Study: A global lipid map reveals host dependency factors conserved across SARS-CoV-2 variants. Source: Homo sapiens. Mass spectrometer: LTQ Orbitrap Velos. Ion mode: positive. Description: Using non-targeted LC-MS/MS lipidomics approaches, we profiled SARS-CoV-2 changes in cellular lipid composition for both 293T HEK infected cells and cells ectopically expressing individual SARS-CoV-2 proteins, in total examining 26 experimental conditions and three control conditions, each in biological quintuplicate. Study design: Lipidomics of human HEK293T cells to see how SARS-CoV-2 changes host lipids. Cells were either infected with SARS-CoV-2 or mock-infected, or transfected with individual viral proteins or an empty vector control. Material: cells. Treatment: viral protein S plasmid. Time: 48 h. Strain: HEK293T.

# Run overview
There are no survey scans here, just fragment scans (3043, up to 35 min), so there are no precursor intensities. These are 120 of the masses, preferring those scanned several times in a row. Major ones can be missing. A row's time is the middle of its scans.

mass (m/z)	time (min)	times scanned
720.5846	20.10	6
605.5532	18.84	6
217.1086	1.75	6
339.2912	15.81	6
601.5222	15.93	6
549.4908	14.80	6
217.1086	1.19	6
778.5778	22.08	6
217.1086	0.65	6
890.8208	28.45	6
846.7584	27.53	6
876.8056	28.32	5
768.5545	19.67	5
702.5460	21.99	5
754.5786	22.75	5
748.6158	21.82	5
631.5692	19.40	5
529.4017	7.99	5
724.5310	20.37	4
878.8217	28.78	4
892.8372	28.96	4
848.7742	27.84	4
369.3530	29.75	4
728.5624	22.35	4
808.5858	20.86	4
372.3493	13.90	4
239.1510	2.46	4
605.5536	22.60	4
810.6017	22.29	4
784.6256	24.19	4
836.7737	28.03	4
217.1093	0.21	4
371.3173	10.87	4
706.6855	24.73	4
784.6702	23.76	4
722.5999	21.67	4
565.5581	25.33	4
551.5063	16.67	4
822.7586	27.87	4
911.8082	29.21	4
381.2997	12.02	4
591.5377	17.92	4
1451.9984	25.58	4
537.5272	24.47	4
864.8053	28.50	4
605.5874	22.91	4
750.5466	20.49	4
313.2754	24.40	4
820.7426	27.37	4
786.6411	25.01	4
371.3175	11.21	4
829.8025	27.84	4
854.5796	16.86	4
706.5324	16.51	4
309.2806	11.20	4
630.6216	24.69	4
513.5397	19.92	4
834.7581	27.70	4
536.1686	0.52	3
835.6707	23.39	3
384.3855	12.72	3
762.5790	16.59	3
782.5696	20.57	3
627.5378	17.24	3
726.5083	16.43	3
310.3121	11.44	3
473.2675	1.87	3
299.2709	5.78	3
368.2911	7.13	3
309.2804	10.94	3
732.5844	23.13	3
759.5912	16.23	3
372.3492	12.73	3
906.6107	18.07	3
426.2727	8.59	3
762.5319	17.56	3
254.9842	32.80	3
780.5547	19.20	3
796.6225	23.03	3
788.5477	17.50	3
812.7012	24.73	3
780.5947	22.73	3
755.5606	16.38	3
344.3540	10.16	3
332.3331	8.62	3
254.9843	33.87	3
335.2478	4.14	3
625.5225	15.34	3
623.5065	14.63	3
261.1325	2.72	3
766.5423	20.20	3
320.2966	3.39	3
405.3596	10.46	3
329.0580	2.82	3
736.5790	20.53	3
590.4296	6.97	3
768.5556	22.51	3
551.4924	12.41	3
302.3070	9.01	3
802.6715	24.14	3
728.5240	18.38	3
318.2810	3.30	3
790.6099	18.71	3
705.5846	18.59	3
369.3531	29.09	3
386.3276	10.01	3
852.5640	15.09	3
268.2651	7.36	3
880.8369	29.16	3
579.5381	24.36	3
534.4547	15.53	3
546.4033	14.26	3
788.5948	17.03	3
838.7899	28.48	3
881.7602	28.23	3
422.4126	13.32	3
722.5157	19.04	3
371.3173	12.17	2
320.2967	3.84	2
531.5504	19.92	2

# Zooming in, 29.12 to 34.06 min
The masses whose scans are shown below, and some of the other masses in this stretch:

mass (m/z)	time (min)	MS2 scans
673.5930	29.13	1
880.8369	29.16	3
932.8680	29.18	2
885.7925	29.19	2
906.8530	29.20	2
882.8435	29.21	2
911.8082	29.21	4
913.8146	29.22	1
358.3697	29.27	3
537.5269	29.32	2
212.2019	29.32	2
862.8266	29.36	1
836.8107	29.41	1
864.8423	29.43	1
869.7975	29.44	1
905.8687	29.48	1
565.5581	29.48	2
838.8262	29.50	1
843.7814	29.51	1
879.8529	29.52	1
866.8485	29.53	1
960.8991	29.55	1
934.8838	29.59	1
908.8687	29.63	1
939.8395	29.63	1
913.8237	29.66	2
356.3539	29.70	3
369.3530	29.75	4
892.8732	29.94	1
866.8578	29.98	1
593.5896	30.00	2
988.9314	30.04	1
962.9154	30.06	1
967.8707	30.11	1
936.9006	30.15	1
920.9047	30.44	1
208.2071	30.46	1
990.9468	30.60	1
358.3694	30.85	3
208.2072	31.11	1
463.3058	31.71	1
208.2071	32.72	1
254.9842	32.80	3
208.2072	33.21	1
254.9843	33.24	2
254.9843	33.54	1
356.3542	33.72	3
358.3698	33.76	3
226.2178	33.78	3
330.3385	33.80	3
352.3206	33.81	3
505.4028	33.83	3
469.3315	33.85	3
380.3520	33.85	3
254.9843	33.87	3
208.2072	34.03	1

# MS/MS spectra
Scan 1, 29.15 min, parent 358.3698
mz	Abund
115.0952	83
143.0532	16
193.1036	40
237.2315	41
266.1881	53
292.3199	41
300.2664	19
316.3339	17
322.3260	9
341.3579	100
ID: Tentative composition C22H48NO2+. Much of the strong signal is not assigned to this ion.

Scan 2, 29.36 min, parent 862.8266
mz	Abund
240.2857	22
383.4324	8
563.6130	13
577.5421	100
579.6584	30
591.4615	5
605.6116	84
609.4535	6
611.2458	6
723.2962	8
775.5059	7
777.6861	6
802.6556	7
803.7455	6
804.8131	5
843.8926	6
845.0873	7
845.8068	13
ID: Tentative composition C55H108NO5+.

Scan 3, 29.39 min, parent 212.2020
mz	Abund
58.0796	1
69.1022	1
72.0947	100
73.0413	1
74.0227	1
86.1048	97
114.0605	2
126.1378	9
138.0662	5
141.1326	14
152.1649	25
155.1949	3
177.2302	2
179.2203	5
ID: Ion formula C13H26NO+; adduct and structure open. A better scan would help confirm this. Much of the strong signal is not assigned to this ion.

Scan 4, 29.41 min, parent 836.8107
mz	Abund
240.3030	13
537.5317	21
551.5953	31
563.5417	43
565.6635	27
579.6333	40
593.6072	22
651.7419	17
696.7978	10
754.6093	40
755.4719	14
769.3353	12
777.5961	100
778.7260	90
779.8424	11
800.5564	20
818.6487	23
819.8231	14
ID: Tentative composition C53H106NO5+.

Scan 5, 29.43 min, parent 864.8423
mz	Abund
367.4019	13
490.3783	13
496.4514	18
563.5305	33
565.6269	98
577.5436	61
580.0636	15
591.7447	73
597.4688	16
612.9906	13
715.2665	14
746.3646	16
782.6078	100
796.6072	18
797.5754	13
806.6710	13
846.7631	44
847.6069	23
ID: Tentative composition C55H110NO5+. A better scan would help confirm this.

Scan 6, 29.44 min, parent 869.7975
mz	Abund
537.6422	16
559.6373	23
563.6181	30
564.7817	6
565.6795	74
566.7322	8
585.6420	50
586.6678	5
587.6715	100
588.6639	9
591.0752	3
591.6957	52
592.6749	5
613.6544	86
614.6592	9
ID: Tentative composition C55H106NaO5+. Another ion of the same compound would help confirm this.

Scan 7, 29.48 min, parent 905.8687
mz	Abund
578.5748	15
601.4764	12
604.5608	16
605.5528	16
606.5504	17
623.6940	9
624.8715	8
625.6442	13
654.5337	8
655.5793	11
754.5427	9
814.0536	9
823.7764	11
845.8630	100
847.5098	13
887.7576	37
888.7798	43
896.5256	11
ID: Tentative composition C57H113N2O5+. Another ion of the same compound would help confirm this.

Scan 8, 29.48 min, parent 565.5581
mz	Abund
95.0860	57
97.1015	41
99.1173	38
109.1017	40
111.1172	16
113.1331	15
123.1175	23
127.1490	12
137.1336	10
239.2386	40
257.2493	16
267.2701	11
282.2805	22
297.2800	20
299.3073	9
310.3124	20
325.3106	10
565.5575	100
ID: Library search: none. Tentative formulas, best first: C37H73O3+, score 0.83. Top candidate: [M+H]+ of C37H72O3. Assuming C37H73O3+: peaks explained: 297.2800 C19H37O2+, 267.2701 C18H35O+, 257.2493 C16H33O2+, 239.2386 C16H31O+, 137.1336 C10H17+, 127.1490 C9H19+, 123.1175 C9H15+, 113.1331 C8H17+, 111.1172 C8H15+, 109.1017 C8H13+, 99.1173 C7H15+, 97.1015 C7H13+, 95.0860 C7H11+.

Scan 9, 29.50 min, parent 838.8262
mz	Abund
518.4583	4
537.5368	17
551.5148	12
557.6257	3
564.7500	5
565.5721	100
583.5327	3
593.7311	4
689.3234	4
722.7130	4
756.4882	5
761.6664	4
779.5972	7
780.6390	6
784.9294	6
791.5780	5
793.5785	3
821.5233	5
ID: Tentative composition C53H108NO5+.

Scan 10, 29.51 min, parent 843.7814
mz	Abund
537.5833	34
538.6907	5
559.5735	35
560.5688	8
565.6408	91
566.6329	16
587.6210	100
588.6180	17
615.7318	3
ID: Tentative composition C53H104NaO5+. Another ion of the same compound would help confirm this.

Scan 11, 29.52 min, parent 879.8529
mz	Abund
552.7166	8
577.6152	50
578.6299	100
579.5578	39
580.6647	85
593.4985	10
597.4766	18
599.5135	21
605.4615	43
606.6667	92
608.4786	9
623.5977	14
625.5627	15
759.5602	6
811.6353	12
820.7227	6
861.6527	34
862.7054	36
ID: Tentative composition C55H111N2O5+. Another ion of the same compound would help confirm this.

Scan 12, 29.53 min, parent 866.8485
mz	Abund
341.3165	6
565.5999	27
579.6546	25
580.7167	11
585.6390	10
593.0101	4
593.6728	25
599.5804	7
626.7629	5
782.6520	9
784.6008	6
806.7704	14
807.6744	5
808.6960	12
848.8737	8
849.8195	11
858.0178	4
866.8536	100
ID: Tentative composition C55H110NO5+. The selected precursor is its M+2 isotope peak.

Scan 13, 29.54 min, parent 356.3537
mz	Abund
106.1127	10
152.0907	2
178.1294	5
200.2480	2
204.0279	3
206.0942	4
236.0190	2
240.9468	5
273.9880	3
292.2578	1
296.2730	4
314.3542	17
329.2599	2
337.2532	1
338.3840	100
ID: Tentative composition C22H46NO2+. A better scan would help confirm this. Much of the strong signal is not assigned to this ion.

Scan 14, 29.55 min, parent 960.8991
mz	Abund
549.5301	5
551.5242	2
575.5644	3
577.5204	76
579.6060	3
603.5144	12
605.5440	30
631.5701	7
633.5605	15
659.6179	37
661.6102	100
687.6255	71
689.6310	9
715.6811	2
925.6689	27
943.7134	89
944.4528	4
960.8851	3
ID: Ion formula C61H118NO6+; adduct and structure open.

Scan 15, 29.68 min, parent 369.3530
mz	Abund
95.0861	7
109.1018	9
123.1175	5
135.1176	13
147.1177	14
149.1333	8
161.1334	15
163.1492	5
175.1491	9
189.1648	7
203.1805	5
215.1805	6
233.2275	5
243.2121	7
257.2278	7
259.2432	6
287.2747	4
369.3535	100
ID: Ion formula C27H45+; adduct and structure open. Confidence 1.00. Likely class: Steroids and steroid derivatives.
Peak assignments: 95.0861: C7H11+; 109.1018: C8H13+; 123.1175: C9H15+; 135.1176: C10H15+; 147.1177: C11H15+; 149.1333: C11H17+; 161.1334: C12H17+; 163.1492: C12H19+; 175.1491: C13H19+; 189.1648: C14H21+; 203.1805: C15H23+; 215.1805: C16H23+; 233.2275: C17H29+; 243.2121: C18H27+; 257.2278: C19H29+; 259.2432: C19H31+; 287.2747: C21H35+; 369.3535: precursor

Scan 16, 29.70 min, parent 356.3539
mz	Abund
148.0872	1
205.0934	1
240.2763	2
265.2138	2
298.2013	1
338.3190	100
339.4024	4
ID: Ion formula C22H46NO2+; adduct and structure open. Confidence 0.99.

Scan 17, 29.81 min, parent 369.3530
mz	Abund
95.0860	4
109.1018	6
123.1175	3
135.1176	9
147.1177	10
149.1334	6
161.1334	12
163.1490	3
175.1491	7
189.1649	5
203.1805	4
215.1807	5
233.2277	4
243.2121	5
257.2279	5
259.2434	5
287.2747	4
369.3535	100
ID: Ion formula C27H45+; adduct and structure open. Confidence 1.00. Likely class: Steroids and steroid derivatives.
Peak assignments: 95.0860: C7H11+; 109.1018: C8H13+; 123.1175: C9H15+; 135.1176: C10H15+; 147.1177: C11H15+; 149.1334: C11H17+; 161.1334: C12H17+; 163.1490: C12H19+; 175.1491: C13H19+; 189.1649: C14H21+; 203.1805: C15H23+; 215.1807: C16H23+; 233.2277: C17H29+; 243.2121: C18H27+; 257.2279: C19H29+; 259.2434: C19H31+; 287.2747: C21H35+; 369.3535: precursor

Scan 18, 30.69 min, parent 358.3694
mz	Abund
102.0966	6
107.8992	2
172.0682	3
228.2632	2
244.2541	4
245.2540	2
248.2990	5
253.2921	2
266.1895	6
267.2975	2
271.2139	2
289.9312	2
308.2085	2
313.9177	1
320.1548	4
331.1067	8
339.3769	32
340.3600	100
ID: Ion formula C22H48NO2+; adduct and structure open. Confidence 0.95.
Peak assignments: 340.3600: C22H46NO+

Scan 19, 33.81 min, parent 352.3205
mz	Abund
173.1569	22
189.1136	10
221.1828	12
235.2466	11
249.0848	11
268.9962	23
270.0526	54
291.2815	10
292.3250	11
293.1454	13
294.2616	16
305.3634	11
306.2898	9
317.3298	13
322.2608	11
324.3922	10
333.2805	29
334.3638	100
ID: Ion formula C20H43NNaO2+; adduct and structure open. Another ion of the same compound would help confirm this. Much of the strong signal is not assigned to this ion.

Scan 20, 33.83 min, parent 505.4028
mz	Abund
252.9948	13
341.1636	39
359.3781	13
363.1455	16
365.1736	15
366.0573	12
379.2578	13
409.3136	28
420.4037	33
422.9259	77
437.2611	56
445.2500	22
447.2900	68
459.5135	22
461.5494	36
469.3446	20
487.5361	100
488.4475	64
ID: Tentative composition C30H53N2O4+. A better scan would help confirm this. Much of the strong signal is not assigned to this ion.

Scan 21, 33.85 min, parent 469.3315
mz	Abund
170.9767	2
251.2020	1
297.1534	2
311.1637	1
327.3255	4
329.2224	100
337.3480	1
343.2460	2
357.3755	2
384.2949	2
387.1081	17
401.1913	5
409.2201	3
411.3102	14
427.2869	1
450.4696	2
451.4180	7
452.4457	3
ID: Tentative composition C28H46NaO4+. A better scan would help confirm this. Much of the strong signal is not assigned to this ion.

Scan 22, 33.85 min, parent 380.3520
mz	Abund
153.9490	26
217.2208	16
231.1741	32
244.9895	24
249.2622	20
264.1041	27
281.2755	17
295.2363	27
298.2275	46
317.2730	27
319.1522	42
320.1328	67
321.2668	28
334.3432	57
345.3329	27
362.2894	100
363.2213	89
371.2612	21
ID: Tentative composition C22H47NNaO2+. Another ion of the same compound would help confirm this. Much of the strong signal is not assigned to this ion.

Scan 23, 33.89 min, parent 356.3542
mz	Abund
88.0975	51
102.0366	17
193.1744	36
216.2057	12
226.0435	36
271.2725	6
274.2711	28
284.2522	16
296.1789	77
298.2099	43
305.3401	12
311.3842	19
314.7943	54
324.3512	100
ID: Ion formula C22H46NO2+; adduct and structure open. Much of the strong signal is not assigned to this ion.

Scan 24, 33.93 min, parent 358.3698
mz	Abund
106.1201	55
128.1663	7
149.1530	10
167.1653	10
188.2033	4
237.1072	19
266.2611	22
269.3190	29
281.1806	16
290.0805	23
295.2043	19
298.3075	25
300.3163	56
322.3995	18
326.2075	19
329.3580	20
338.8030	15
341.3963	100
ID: Tentative composition C22H48NO2+.

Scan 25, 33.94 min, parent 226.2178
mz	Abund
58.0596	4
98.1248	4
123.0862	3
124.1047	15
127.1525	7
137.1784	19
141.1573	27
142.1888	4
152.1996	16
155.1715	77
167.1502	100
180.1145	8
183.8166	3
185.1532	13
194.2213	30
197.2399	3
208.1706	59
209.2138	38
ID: Tentative composition C14H28NO+. A better scan would help confirm this. Much of the strong signal is not assigned to this ion.

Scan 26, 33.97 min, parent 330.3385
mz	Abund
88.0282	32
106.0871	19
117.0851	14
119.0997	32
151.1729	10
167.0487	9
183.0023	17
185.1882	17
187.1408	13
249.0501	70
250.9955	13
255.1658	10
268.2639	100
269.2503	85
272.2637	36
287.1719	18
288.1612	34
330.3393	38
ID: Ion formula C20H44NO2+; adduct and structure open. Much of the strong signal is not assigned to this ion.

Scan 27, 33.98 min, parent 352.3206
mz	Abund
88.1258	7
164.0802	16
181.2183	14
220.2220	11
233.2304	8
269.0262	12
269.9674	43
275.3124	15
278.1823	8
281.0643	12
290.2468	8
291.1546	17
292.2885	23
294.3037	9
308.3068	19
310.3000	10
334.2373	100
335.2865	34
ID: Tentative composition C20H43NNaO2+. Another ion of the same compound would help confirm this. Much of the strong signal is not assigned to this ion.

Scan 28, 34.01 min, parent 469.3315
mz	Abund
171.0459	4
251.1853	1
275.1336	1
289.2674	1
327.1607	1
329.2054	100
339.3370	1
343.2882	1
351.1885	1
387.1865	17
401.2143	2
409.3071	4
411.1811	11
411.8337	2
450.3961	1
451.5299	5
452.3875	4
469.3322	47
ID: Tentative composition C28H46NaO4+. A better scan would help confirm this.

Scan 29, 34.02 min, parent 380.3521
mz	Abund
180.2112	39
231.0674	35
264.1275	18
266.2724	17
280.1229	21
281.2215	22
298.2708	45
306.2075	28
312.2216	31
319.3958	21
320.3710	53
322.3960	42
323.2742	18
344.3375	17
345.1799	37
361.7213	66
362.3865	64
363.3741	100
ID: Tentative composition C22H47NNaO2+. Another ion of the same compound would help confirm this. Much of the strong signal is not assigned to this ion.

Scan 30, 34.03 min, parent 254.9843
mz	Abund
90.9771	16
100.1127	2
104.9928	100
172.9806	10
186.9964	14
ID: Probably not a sample metabolite as such: salt cluster ion, C5H7O6Na4+. Confidence 0.97.

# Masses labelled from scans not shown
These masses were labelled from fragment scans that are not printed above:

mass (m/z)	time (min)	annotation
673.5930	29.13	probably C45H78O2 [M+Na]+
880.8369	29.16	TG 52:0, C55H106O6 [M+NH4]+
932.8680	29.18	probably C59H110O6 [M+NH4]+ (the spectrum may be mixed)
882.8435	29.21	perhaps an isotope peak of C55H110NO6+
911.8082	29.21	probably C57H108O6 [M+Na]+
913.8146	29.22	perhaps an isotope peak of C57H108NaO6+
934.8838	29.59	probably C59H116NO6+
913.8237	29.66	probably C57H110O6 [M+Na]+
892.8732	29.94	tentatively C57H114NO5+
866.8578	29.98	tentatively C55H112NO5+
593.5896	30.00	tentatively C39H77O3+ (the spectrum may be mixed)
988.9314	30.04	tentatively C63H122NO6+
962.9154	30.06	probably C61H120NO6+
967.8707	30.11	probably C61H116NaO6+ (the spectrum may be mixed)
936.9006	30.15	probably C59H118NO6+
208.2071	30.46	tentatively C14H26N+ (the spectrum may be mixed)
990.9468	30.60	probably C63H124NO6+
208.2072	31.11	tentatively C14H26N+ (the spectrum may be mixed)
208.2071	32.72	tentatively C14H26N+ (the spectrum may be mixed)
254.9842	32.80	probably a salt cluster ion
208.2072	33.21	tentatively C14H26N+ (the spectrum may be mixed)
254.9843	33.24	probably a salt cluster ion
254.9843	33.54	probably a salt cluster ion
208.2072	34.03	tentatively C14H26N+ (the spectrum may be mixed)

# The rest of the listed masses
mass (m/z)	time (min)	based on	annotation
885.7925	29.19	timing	probably [M+Na]+ of the molecule that gives 880.8369 (TG 52:0)
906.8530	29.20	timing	probably [M+NH4]+ of the molecule that gives 911.8082 (C57H108O6)
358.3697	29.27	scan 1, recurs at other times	tentatively C22H48NO2+ (the spectrum may be mixed) (perhaps background, or a peak's tail)
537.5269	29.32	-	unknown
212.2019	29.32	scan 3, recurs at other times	probably C13H26NO+ (the spectrum may be mixed) (perhaps background, or a peak's tail)
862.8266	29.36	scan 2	tentatively C55H108NO5+
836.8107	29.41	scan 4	tentatively C53H106NO5+
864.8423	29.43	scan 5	tentatively C55H110NO5+
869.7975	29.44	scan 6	tentatively C55H106NaO5+
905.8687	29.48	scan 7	tentatively C57H113N2O5+
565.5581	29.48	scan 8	unknown
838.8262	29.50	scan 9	tentatively C53H108NO5+
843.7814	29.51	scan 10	tentatively C53H104NaO5+
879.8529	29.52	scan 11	tentatively C55H111N2O5+
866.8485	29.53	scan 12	perhaps an isotope peak of C55H110NO5+
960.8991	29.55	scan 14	probably C61H118NO6+
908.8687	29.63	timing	probably [M+NH4]+ of the molecule that gives 913.8237 (C57H110O6)
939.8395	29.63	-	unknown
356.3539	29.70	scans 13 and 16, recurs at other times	tentatively C22H46NO2+ (the spectrum may be mixed) (perhaps background, or a peak's tail)
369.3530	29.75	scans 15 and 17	C27H45+
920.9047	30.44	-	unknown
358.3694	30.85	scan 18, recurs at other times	C22H48NO2+ (perhaps background, or a peak's tail)
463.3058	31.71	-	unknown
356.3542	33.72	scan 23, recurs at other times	probably C22H46NO2+ (the spectrum may be mixed) (perhaps background, or a peak's tail)
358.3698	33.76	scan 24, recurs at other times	tentatively C22H48NO2+ (perhaps background, or a peak's tail)
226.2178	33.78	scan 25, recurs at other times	tentatively C14H28NO+ (the spectrum may be mixed) (perhaps background, or a peak's tail)
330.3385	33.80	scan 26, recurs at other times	probably C20H44NO2+ (the spectrum may be mixed) (perhaps background, or a peak's tail)
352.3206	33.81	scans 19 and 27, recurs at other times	probably C20H43NNaO2+ (the spectrum may be mixed) (perhaps background, or a peak's tail)
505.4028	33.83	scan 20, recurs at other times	tentatively C30H53N2O4+ (the spectrum may be mixed) (perhaps background, or a peak's tail)
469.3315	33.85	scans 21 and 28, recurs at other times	tentatively C28H46NaO4+ (the spectrum may be mixed) (perhaps background, or a peak's tail)
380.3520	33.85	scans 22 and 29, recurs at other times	tentatively C22H47NNaO2+ (the spectrum may be mixed) (perhaps background, or a peak's tail)
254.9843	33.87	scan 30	probably a salt cluster ion

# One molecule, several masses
- At 29.16 min, 2 masses probably come from one molecule, TG 52:0 (C55H106O6): 880.8369 [M+NH4]+ and 885.7925 [M+Na]+.
- At 29.21 min, 2 masses probably come from one molecule, C57H108O6: 911.8082 [M+Na]+ and 906.8530 [M+NH4]+.
- At 29.66 min, 2 masses probably come from one molecule, C57H110O6: 913.8237 [M+Na]+ and 908.8687 [M+NH4]+.